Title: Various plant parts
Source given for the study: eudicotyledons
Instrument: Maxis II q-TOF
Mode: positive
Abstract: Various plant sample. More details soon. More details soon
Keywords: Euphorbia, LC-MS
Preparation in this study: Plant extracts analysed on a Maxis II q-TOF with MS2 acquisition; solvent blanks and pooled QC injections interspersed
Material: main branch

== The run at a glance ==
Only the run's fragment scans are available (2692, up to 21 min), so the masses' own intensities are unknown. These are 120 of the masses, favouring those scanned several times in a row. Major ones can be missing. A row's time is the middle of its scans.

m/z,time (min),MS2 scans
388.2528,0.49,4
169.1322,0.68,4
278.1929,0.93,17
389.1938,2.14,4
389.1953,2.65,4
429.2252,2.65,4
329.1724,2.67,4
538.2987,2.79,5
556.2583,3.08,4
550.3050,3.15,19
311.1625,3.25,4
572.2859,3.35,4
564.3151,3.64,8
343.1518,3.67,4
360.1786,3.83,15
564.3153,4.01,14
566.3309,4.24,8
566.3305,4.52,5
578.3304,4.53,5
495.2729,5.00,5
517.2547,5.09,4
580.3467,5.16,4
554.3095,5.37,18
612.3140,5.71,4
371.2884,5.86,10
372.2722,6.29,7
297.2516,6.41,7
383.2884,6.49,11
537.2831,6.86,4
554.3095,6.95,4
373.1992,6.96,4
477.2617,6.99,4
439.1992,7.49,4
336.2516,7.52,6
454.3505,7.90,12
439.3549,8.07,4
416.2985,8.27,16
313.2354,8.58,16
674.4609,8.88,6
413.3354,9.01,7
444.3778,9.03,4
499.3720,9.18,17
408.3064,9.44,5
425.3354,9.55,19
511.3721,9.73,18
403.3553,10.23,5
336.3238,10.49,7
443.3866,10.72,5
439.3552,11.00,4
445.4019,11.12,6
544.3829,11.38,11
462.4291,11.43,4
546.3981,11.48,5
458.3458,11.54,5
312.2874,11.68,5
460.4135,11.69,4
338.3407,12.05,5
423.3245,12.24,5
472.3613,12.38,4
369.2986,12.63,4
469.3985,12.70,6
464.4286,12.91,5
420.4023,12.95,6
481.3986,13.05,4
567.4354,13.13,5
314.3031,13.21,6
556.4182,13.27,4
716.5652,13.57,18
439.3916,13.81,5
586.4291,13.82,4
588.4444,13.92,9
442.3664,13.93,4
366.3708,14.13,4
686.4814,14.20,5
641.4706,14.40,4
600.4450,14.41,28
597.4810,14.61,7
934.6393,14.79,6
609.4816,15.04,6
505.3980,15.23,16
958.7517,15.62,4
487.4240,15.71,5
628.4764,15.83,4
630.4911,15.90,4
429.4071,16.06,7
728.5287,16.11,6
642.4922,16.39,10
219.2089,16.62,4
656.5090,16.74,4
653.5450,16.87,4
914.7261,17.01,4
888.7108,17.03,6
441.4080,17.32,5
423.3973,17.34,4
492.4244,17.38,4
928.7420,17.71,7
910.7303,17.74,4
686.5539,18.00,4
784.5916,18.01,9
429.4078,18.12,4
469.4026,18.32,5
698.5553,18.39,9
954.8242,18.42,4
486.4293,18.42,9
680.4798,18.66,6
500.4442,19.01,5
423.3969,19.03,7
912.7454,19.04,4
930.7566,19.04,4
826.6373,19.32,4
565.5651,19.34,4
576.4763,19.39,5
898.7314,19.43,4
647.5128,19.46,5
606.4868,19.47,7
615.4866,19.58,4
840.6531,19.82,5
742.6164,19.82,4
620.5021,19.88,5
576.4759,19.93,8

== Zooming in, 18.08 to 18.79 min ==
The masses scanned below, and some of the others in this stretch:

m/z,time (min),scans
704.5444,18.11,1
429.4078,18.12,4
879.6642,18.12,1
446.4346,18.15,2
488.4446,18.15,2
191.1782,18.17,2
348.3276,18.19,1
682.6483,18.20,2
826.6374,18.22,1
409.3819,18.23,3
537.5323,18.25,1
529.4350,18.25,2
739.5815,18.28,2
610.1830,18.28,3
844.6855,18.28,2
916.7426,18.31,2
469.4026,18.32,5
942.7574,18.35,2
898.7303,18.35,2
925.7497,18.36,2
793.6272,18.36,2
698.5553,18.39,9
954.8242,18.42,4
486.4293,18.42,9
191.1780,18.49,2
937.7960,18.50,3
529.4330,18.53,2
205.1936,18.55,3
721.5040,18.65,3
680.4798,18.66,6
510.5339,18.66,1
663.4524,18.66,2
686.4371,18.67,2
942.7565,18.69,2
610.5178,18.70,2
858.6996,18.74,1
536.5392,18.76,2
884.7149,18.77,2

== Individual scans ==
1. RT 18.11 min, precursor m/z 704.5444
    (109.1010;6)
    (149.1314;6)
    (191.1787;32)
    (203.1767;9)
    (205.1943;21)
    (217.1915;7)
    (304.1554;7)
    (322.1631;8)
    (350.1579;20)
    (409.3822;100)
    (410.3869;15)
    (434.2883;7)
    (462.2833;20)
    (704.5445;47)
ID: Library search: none. Ranked ion formulas (unconfirmed): C42H74NO7+ 0.35.

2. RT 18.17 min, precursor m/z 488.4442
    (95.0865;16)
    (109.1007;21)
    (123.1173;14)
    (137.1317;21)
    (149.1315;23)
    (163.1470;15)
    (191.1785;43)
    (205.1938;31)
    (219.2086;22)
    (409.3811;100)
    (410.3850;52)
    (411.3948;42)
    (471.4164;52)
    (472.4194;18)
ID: C32H58NO2+; most likely C32H54O2 as [M+NH4]+. No structure assigned. This scan alone may not settle the call. Estimated probability 0.88.
Peak assignments:
95.0865 C7H11+
109.1007 C8H13+
123.1173 C9H15+
137.1317 C10H17+
149.1315 C11H17+
163.1470 C12H19+
191.1785 C14H23+
205.1938 C15H25+
219.2086 C16H27+
409.3811 C30H49+
411.3948 C30H51+ (loss of C2H7NO2)
471.4164 C32H55O2+ (loss of NH3)

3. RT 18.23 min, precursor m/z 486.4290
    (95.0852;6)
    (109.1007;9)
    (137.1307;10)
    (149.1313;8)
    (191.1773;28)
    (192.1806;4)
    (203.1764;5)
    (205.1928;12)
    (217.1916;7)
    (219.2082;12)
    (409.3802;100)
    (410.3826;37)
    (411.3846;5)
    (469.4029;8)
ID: C32H56NO2+; most likely C32H52O2 as [M+NH4]+. No structure assigned. Estimated probability 0.94. Likely class: Prenol lipids.
Possible structures for C32H52O2 [M+NH4]+ (probability):
lupeol acetate, C=C(C)C1CCC2(C)CCC3(C)C(CCC4C5(C)CCC(OC(C)=O)C(C)(C)C5CCC43C)C12 0.19
taraxasterol acetate, C=C1CCC2(C)CCC3(C)C(CCC4C5(C)CCC(OC(C)=O)C(C)(C)C5CCC43C)C2C1C 0.12
Germanicol acetate, CC(=O)OC1CCC2(C)C(CCC3(C)C2CCC2C4=CC(C)(C)CCC4(C)CCC23C)C1(C)C 0.09
not listed 0.60
Peak assignments:
95.0852 C7H11+
109.1007 C8H13+
137.1307 C10H17+
149.1313 C11H17+
191.1773 C14H23+
205.1928 C15H25+
219.2082 C16H27+
409.3802 C30H49+ (loss of C2H7NO2)
469.4029 C32H53O2+ (loss of NH3)

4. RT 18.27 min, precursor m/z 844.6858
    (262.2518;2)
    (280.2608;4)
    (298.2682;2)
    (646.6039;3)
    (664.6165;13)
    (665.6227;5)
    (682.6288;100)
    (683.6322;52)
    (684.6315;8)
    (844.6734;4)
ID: C48H94NO10+; most likely C48H93NO10 as [M+H]+. No structure assigned. Estimated probability 0.96. Likely class: Sphingolipids.
Peak assignments:
664.6165 C42H82NO4+ (loss of C6H12O6)
682.6288 C42H84NO5+ (loss of C6H10O5)
683.6322 C46H83O3+
684.6315 C45H82NO3+

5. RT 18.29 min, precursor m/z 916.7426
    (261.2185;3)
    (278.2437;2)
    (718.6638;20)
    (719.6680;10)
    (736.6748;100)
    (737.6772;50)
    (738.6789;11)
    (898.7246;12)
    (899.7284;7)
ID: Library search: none. Formula: undetermined. Losses from the precursor: H2O to 898.7246, C6H12O6 to 736.6748.

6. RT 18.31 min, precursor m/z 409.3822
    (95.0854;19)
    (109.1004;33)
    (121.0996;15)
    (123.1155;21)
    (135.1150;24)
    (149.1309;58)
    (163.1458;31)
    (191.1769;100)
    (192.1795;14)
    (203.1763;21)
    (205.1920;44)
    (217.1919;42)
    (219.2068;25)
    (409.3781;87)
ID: The ion is C30H49+. Estimated probability 1.00.
Possible structures (probability):
beta-amyrin, CC1(C)CCC2(C)CCC3(C)C(=CCC4C5(C)CCC(O)C(C)(C)C5CCC43C)C2C1 as [M+H-H2O]+ 0.07
Dammarenediol II, CC(C)=CCCC(C)(O)C1CCC2(C)C1CCC1C3(C)CCC(O)C(C)(C)C3CCC12C as [M+H-2H2O]+ 0.06
not listed 0.87
Peak assignments:
95.0854 C7H11+
109.1004 C8H13+
121.0996 C9H13+
123.1155 C9H15+
135.1150 C10H15+
149.1309 C11H17+
191.1769 C14H23+
409.3781 C30H49+ precursor

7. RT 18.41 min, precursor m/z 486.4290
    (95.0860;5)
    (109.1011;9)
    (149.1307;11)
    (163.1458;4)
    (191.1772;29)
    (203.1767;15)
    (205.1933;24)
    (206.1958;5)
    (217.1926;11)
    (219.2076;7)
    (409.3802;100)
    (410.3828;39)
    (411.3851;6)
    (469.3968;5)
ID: C32H56NO2+; most likely C32H52O2 as [M+NH4]+. No structure assigned. Estimated probability 0.93. Likely class: Prenol lipids.
Possible structures for C32H52O2 [M+NH4]+ (probability):
lupeol acetate, C=C(C)C1CCC2(C)CCC3(C)C(CCC4C5(C)CCC(OC(C)=O)C(C)(C)C5CCC43C)C12 0.19
taraxasterol acetate, C=C1CCC2(C)CCC3(C)C(CCC4C5(C)CCC(OC(C)=O)C(C)(C)C5CCC43C)C2C1C 0.12
Germanicol acetate, CC(=O)OC1CCC2(C)C(CCC3(C)C2CCC2C4=CC(C)(C)CCC4(C)CCC23C)C1(C)C 0.09
not listed 0.60
Peak assignments:
95.0860 C7H11+
109.1011 C8H13+
149.1307 C11H17+
191.1772 C14H23+
203.1767 C15H23+
205.1933 C15H25+
217.1926 C16H25+
409.3802 C30H49+ (loss of C2H7NO2)

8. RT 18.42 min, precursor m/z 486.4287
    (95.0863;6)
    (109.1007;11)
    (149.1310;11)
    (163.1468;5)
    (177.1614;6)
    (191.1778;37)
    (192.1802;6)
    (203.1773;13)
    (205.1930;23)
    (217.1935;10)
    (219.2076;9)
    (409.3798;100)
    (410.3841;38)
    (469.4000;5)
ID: C32H56NO2+; most likely C32H52O2 as [M+NH4]+. No structure assigned. Estimated probability 0.93. Likely class: Prenol lipids.
Possible structures for C32H52O2 [M+NH4]+ (probability):
lupeol acetate, C=C(C)C1CCC2(C)CCC3(C)C(CCC4C5(C)CCC(OC(C)=O)C(C)(C)C5CCC43C)C12 0.19
taraxasterol acetate, C=C1CCC2(C)CCC3(C)C(CCC4C5(C)CCC(OC(C)=O)C(C)(C)C5CCC43C)C2C1C 0.12
Germanicol acetate, CC(=O)OC1CCC2(C)C(CCC3(C)C2CCC2C4=CC(C)(C)CCC4(C)CCC23C)C1(C)C 0.09
not listed 0.60
Peak assignments:
95.0863 C7H11+
109.1007 C8H13+
149.1310 C11H17+
163.1468 C12H19+
177.1614 C13H21+
191.1778 C14H23+
203.1773 C15H23+
205.1930 C15H25+
217.1935 C16H25+
409.3798 C30H49+ (loss of C2H7NO2)
469.4000 C32H53O2+ (loss of NH3)

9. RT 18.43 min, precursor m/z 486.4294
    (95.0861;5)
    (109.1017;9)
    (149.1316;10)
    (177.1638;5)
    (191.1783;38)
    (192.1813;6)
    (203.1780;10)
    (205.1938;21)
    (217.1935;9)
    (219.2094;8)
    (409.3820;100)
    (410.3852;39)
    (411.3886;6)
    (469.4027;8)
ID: The ion is C32H56NO2+. Estimated probability 0.99. Likely class: Prenol lipids.
Peak assignments:
95.0861 C7H11+
109.1017 C8H13+
149.1316 C11H17+
177.1638 C13H21+
191.1783 C14H23+
203.1780 C15H23+
205.1938 C15H25+
217.1935 C16H25+
219.2094 C16H27+
409.3820 C30H49+ (loss of C2H7NO2)
469.4027 C32H53O2+ (loss of NH3)

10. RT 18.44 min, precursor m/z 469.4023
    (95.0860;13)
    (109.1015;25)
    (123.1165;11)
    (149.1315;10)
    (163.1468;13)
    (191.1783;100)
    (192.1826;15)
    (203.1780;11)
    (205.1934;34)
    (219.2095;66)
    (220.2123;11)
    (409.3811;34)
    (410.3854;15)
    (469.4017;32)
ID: C32H53O2+; most likely C32H52O2 as [M+H]+. No structure assigned. Estimated probability 0.75. Likely class: Prenol lipids.
Possible structures for C32H52O2 [M+H]+ (probability):
beta-amyrin acetate, CC(=O)OC1CCC2(C)C(CCC3(C)C2CC=C2C4CC(C)(C)CCC4(C)CCC23C)C1(C)C 0.07
CC(=O)OC1CCC2(C)C(CCC3(C)C2CC=C2C4C(C)C(C)CCC4(C)CCC23C)C1(C)C 0.07
not listed 0.86
Peak assignments:
95.0860 C7H11+
109.1015 C8H13+
123.1165 C9H15+
149.1315 C11H17+
163.1468 C12H19+
191.1783 C14H23+
203.1780 C15H23+
205.1934 C15H25+
219.2095 C16H27+
409.3811 C30H49+ (loss of C2H4O2)
469.4017 C32H53O2+ precursor

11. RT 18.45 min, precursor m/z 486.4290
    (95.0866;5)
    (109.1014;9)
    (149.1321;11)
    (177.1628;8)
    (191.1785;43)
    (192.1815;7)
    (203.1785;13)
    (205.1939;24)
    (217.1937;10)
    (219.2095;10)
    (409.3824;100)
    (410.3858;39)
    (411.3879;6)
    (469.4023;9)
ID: The ion is C32H56NO2+. Estimated probability 0.99. Likely class: Prenol lipids.
Peak assignments:
95.0866 C7H11+
109.1014 C8H13+
149.1321 C11H17+
177.1628 C13H21+
191.1785 C14H23+
203.1785 C15H23+
205.1939 C15H25+
217.1937 C16H25+
219.2095 C16H27+
409.3824 C30H49+ (loss of C2H7NO2)
469.4023 C32H53O2+ (loss of NH3)

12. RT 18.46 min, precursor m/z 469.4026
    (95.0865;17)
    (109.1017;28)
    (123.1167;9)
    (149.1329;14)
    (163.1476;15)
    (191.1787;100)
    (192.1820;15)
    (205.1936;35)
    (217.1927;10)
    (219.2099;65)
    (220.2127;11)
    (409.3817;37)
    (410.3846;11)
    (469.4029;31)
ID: C32H53O2+; most likely C32H52O2 as [M+H]+. No structure assigned. Estimated probability 0.75. Likely class: Prenol lipids.
Possible structures for C32H52O2 [M+H]+ (probability):
beta-amyrin acetate, CC(=O)OC1CCC2(C)C(CCC3(C)C2CC=C2C4CC(C)(C)CCC4(C)CCC23C)C1(C)C 0.07
CC(=O)OC1CCC2(C)C(CCC3(C)C2CC=C2C4C(C)C(C)CCC4(C)CCC23C)C1(C)C 0.07
not listed 0.86
Peak assignments:
95.0865 C7H11+
109.1017 C8H13+
123.1167 C9H15+
149.1329 C11H17+
163.1476 C12H19+
191.1787 C14H23+
205.1936 C15H25+
217.1927 C16H25+
219.2099 C16H27+
409.3817 C30H49+ (loss of C2H4O2)
469.4029 C32H53O2+ precursor

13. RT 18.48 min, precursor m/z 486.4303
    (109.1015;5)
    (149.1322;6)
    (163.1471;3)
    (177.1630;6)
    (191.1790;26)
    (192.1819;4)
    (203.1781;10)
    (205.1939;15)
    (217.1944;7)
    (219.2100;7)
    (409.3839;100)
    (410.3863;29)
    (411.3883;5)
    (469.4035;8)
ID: C32H56NO2+; most likely C32H52O2 as [M+NH4]+. No structure assigned. Estimated probability 0.94. Likely class: Prenol lipids.
Possible structures for C32H52O2 [M+NH4]+ (probability):
lupeol acetate, C=C(C)C1CCC2(C)CCC3(C)C(CCC4C5(C)CCC(OC(C)=O)C(C)(C)C5CCC43C)C12 0.19
taraxasterol acetate, C=C1CCC2(C)CCC3(C)C(CCC4C5(C)CCC(OC(C)=O)C(C)(C)C5CCC43C)C2C1C 0.12
Germanicol acetate, CC(=O)OC1CCC2(C)C(CCC3(C)C2CCC2C4=CC(C)(C)CCC4(C)CCC23C)C1(C)C 0.09
not listed 0.60
Peak assignments:
109.1015 C8H13+
149.1322 C11H17+
177.1630 C13H21+
191.1790 C14H23+
203.1781 C15H23+
205.1939 C15H25+
217.1944 C16H25+
219.2100 C16H27+
409.3839 C30H49+ (loss of C2H7NO2)
469.4035 C32H53O2+ (loss of NH3)

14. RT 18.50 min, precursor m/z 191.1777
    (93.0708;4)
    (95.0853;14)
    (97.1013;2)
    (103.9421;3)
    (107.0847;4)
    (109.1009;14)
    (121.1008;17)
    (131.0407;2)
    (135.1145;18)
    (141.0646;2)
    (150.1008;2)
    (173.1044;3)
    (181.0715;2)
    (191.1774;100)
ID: The ion is C14H23+. This scan alone may not settle the call. Estimated probability 0.98.
Peak assignments:
93.0708 C7H9+ (loss of C7H14)
95.0853 C7H11+ (loss of C7H12)
97.1013 C7H13+ (loss of C7H10)
107.0847 C8H11+ (loss of C6H12)
109.1009 C8H13+ (loss of C6H10)
121.1008 C9H13+ (loss of C5H10)
191.1774 C14H23+ precursor

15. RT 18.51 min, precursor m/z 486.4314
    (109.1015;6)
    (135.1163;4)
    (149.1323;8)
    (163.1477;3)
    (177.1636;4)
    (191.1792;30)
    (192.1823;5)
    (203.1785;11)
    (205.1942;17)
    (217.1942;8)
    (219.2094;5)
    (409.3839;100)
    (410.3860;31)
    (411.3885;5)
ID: C32H56NO2+; most likely C32H52O2 as [M+NH4]+. No structure assigned. Estimated probability 0.93.
Possible structures for C32H52O2 [M+NH4]+ (probability):
lupeol acetate, C=C(C)C1CCC2(C)CCC3(C)C(CCC4C5(C)CCC(OC(C)=O)C(C)(C)C5CCC43C)C12 0.19
taraxasterol acetate, C=C1CCC2(C)CCC3(C)C(CCC4C5(C)CCC(OC(C)=O)C(C)(C)C5CCC43C)C2C1C 0.12
Germanicol acetate, CC(=O)OC1CCC2(C)C(CCC3(C)C2CCC2C4=CC(C)(C)CCC4(C)CCC23C)C1(C)C 0.09
not listed 0.60
Peak assignments:
109.1015 C8H13+
149.1323 C11H17+
191.1792 C14H23+
203.1785 C15H23+
205.1942 C15H25+
217.1942 C16H25+
219.2094 C16H27+
409.3839 C30H49+ (loss of C2H7NO2)

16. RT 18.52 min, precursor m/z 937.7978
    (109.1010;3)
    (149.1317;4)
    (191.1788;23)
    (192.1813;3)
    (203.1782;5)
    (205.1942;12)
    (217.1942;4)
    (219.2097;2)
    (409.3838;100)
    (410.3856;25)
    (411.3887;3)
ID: This mass peaks at the same time as that of scan 3, and together they fit one molecule, C32H52O2, as [M+NH4]+ there and [2M+H]+ here. That would make the ion C64H105O4+.
Possible structures for C32H52O2 [2M+H]+ (probability):
CC(=O)OC1CCC2(C)C(CCC3(C)C2CC=C2C4C(C)C(C)CCC4(C)CCC23C)C1(C)C 0.09
beta-amyrin acetate, CC(=O)OC1CCC2(C)C(CCC3(C)C2CC=C2C4CC(C)(C)CCC4(C)CCC23C)C1(C)C 0.06
not listed 0.85
Peak assignments:
191.1788 C14H23+
203.1782 C15H23+
205.1942 C15H25+
217.1942 C16H25+
409.3838 C30H49+

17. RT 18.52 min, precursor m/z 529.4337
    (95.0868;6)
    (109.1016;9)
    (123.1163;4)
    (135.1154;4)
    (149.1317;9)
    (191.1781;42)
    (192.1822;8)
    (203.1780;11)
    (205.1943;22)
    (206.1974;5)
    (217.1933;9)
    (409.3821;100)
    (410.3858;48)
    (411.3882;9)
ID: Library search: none. Ranked ion formulas (unconfirmed): C33H57N2O3+ 0.20. By mass alone: 109.1016 C8H13+, 95.0868 C7H11+.

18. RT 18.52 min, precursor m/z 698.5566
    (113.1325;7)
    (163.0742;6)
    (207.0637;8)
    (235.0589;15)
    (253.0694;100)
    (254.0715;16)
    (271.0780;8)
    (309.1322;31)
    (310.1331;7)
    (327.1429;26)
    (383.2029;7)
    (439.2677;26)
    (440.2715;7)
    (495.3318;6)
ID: C40H76NO8+; most likely C40H72O8 as [M+NH4]+. No structure assigned. Estimated probability 0.85.
Peak assignments:
113.1325 C8H17+
163.0742 C10H11O2+
207.0637 C11H11O4+
235.0589 C12H11O5+
253.0694 C12H13O6+
309.1322 C16H21O6+
327.1429 C16H23O7+

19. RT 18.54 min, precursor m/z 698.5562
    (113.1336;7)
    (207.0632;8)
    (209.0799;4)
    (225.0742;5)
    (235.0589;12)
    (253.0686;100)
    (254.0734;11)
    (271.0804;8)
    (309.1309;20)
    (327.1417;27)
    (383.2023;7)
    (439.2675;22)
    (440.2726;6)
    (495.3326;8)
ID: C40H76NO8+; most likely C40H72O8 as [M+NH4]+. No structure assigned. Estimated probability 0.84.
Peak assignments:
113.1336 C8H17+
207.0632 C11H11O4+
209.0799 C11H13O4+
225.0742 C11H13O5+
235.0589 C12H11O5+
253.0686 C12H13O6+
271.0804 C12H15O7+
309.1309 C16H21O6+
327.1417 C16H23O7+

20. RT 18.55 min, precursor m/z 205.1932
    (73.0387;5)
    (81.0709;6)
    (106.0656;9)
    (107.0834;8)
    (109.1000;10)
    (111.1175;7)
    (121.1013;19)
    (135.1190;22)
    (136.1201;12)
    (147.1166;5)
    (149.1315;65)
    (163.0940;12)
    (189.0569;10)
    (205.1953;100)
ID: Tentative composition C15H25+. Estimated probability 0.86.
Peak assignments:
81.0709 C6H9+ (loss of C9H16)
107.0834 C8H11+ (loss of C7H14)
109.1000 C8H13+ (loss of C7H12)
111.1175 C8H15+ (loss of C7H10)
121.1013 C9H13+ (loss of C6H12)
147.1166 C11H15+ (loss of C4H10)
149.1315 C11H17+ (loss of C4H8)
205.1953 C15H25+ precursor

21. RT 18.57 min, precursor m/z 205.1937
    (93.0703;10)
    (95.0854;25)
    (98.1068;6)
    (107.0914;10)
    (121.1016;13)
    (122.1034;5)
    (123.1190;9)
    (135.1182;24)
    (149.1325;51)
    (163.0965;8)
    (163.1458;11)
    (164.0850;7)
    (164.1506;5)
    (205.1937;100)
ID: The ion is C15H25+. Estimated probability 0.97.
Peak assignments:
93.0703 C7H9+ (loss of C8H16)
95.0854 C7H11+ (loss of C8H14)
121.1016 C9H13+ (loss of C6H12)
135.1182 C10H15+ (loss of C5H10)
149.1325 C11H17+ (loss of C4H8)
205.1937 C15H25+ precursor

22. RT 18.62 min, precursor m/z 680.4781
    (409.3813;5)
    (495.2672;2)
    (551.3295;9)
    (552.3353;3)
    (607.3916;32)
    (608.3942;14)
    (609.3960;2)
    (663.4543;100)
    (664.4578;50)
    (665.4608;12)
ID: The ion is C42H67NO4P+. Another ion of the same compound would help confirm this. Estimated probability 0.90.
Peak assignments:
409.3813 C30H49+
551.3295 C34H48O4P+ (loss of C8H19N)
607.3916 C38H56O4P+ (loss of C4H11N)
663.4543 C42H64O4P+ (loss of NH3)

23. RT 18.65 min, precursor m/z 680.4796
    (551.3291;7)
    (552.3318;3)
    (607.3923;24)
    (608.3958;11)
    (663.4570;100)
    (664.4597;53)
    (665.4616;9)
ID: Tentatively Tris(2,4-di-tert-butylphenyl)phosphate, CC(C)(C)c1ccc(OP(=O)(Oc2ccc(C(C)(C)C)cc2C(C)(C)C)Oc2ccc(C(C)(C)C)cc2C(C)(C)C)c(C(C)(C)C)c1 (C42H63O4P, [M+NH4]+). Another ion of the same compound would help confirm this. Estimated probability 0.50.
Peak assignments:
551.3291 C34H48O4P+ (loss of C8H19N)
607.3923 C38H56O4P+ (loss of C4H11N)
663.4570 C42H64O4P+ (loss of NH3)

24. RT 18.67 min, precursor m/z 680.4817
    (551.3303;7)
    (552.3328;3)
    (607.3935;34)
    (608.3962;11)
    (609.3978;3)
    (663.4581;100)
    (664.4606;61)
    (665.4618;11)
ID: Tentatively Tris(2,4-di-tert-butylphenyl)phosphate, CC(C)(C)c1ccc(OP(=O)(Oc2ccc(C(C)(C)C)cc2C(C)(C)C)Oc2ccc(C(C)(C)C)cc2C(C)(C)C)c(C(C)(C)C)c1 (C42H63O4P, [M+NH4]+). Estimated probability 0.67.
Possible structures for C42H63O4P [M+NH4]+ (probability):
Tris(2,4-di-tert-butylphenyl)phosphate, CC(C)(C)c1ccc(OP(=O)(Oc2ccc(C(C)(C)C)cc2C(C)(C)C)Oc2ccc(C(C)(C)C)cc2C(C)(C)C)c(C(C)(C)C)c1 0.67
not listed 0.33
Peak assignments:
551.3303 C34H48O4P+ (loss of C8H19N)
607.3935 C38H56O4P+ (loss of C4H11N)
663.4581 C42H64O4P+ (loss of NH3)

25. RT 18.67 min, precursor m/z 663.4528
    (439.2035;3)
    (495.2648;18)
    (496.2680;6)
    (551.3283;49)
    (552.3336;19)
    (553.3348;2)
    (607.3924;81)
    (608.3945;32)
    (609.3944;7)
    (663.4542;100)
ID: Appears at about the same time as scan 23, and the two masses fit one molecule, C42H63O4P, as [M+NH4]+ there and [M+H]+ here. Level 2: Tris(2,4-di-tert-butylphenyl)phosphate | C42H63O4P | [M+H]+ | CC(C)(C)c1ccc(OP(=O)(Oc2ccc(C(C)(C)C)cc2C(C)(C)C)Oc2ccc(C(C)(C)C)cc2C(C)(C)C)c(C(C)(C)C)c1. Belongs to Organic acids and derivatives > Organic phosphoric acids and derivatives.
Peak assignments:
439.2035 C26H32O4P+
495.2648 C30H40O4P+ (loss of C12H24)
551.3283 C34H48O4P+ (loss of C8H16)
607.3924 C38H56O4P+ (loss of C4H8)
663.4542 C42H64O4P+ precursor

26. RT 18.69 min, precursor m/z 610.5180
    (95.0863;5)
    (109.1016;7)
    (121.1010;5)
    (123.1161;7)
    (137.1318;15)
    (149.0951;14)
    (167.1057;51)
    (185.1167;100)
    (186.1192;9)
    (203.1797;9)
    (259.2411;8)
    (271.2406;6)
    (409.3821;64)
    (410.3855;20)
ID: C40H68NO3+; most likely C40H64O3 as [M+NH4]+. No structure assigned. Estimated probability 0.92. Likely class: Prenol lipids.
Peak assignments:
95.0863 C7H11+
109.1016 C8H13+
121.1010 C9H13+
123.1161 C9H15+
137.1318 C10H17+
149.0951 C10H13O+
167.1057 C10H15O2+
185.1167 C10H17O3+
203.1797 C15H23+
259.2411 C19H31+
271.2406 C20H31+
409.3821 C30H49+

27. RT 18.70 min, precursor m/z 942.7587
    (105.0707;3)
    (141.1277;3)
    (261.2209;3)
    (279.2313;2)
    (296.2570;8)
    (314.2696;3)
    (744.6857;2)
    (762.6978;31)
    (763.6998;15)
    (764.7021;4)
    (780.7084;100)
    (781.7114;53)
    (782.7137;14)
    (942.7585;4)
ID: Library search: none. Formula: undetermined. Losses from the precursor: C6H10O5 to 780.7084, C6H12O6 to 762.6978.

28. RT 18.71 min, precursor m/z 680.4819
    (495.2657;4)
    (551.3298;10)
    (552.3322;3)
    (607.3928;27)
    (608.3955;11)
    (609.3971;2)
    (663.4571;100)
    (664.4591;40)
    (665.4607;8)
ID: Appears at about the same time as scan 25, and the two masses fit one molecule, C42H63O4P, as [M+H]+ there and [M+NH4]+ here. Tentatively Tris(2,4-di-tert-butylphenyl)phosphate, CC(C)(C)c1ccc(OP(=O)(Oc2ccc(C(C)(C)C)cc2C(C)(C)C)Oc2ccc(C(C)(C)C)cc2C(C)(C)C)c(C(C)(C)C)c1 (C42H63O4P, [M+NH4]+). Estimated probability 0.67.
Possible structures for C42H63O4P [M+NH4]+ (probability):
Tris(2,4-di-tert-butylphenyl)phosphate, CC(C)(C)c1ccc(OP(=O)(Oc2ccc(C(C)(C)C)cc2C(C)(C)C)Oc2ccc(C(C)(C)C)cc2C(C)(C)C)c(C(C)(C)C)c1 0.67
not listed 0.33
Peak assignments:
551.3298 C34H48O4P+ (loss of C8H19N)
607.3928 C38H56O4P+ (loss of C4H11N)
663.4571 C42H64O4P+ (loss of NH3)

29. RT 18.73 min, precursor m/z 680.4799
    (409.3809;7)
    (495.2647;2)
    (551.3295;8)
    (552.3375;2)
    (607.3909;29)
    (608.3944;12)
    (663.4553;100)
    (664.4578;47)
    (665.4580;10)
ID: Comes out with scan 25, and together they fit one molecule, C42H63O4P, as [M+H]+ there and [M+NH4]+ here. The ion is then C42H67NO4P+.
Peak assignments:
409.3809 C30H49+
551.3295 C34H48O4P+ (loss of C8H19N)
607.3909 C38H56O4P+ (loss of C4H11N)
663.4553 C42H64O4P+ (loss of NH3)

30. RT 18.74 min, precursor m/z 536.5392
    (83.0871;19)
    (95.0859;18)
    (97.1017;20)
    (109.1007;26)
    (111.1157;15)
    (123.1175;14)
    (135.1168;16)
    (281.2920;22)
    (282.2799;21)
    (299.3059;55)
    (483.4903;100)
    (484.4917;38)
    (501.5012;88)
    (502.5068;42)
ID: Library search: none. Formula: undetermined. Losses from the precursor: H2O + NH3 to 501.5012. By mass alone: 123.1175 C9H15+, 111.1157 C8H15+, 97.1017 C7H13+, 95.0859 C7H11+, 83.0871 C6H11+.

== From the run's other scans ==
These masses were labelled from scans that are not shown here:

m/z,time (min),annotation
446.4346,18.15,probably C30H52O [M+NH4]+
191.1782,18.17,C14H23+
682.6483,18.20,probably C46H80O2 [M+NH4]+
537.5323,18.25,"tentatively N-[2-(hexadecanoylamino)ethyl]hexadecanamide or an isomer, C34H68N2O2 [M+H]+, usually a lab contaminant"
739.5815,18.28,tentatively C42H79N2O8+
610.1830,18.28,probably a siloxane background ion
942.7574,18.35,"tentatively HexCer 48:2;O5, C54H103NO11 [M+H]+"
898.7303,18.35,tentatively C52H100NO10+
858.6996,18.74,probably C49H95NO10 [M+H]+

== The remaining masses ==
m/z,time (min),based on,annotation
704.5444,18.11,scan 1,unknown
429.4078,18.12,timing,probably [M+H]+ of the molecule that gives 446.4346 (C30H52O)
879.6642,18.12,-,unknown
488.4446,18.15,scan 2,probably C32H54O2 [M+NH4]+
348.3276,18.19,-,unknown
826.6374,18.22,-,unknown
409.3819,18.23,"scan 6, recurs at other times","C30H49+ (perhaps background, or a peak's tail)"
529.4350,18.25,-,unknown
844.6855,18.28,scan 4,probably C48H93NO10 [M+H]+
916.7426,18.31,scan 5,unknown
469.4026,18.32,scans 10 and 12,probably C32H52O2 [M+H]+
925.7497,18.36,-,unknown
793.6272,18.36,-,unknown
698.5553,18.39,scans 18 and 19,probably C40H72O8 [M+NH4]+
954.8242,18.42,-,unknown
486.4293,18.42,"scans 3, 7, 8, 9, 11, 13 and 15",probably C32H52O2 [M+NH4]+
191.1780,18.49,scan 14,probably C14H23+
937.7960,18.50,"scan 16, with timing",probably [2M+H]+ of the molecule that gives 486.4293 (C32H52O2)
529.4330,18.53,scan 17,unknown
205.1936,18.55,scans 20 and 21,tentatively C15H25+
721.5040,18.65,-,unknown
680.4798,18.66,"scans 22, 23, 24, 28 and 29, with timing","probably [M+NH4]+ of the molecule that gives 663.4524 (putatively Tris(2,4-di-tert-butylphenyl)phosphate), usually a lab contaminant"
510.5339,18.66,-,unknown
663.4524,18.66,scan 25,"putatively Tris(2,4-di-tert-butylphenyl)phosphate, C42H63O4P [M+H]+, usually a lab contaminant"
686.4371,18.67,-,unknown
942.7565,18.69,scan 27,unknown
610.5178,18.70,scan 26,probably C40H64O3 [M+NH4]+
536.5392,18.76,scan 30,unknown
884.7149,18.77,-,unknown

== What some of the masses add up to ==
- At 18.15 min, 2 masses probably come from one molecule, C30H52O: 446.4346 [M+NH4]+ and 429.4078 [M+H]+.
- At 18.42 min, 2 masses probably come from one molecule, C32H52O2: 486.4293 [M+NH4]+ and 937.7960 [2M+H]+.
- At 18.66 min, 2 masses probably come from one molecule, putatively Tris(2,4-di-tert-butylphenyl)phosphate (C42H63O4P), usually a lab contaminant: 663.4524 [M+H]+ and 680.4798 [M+NH4]+.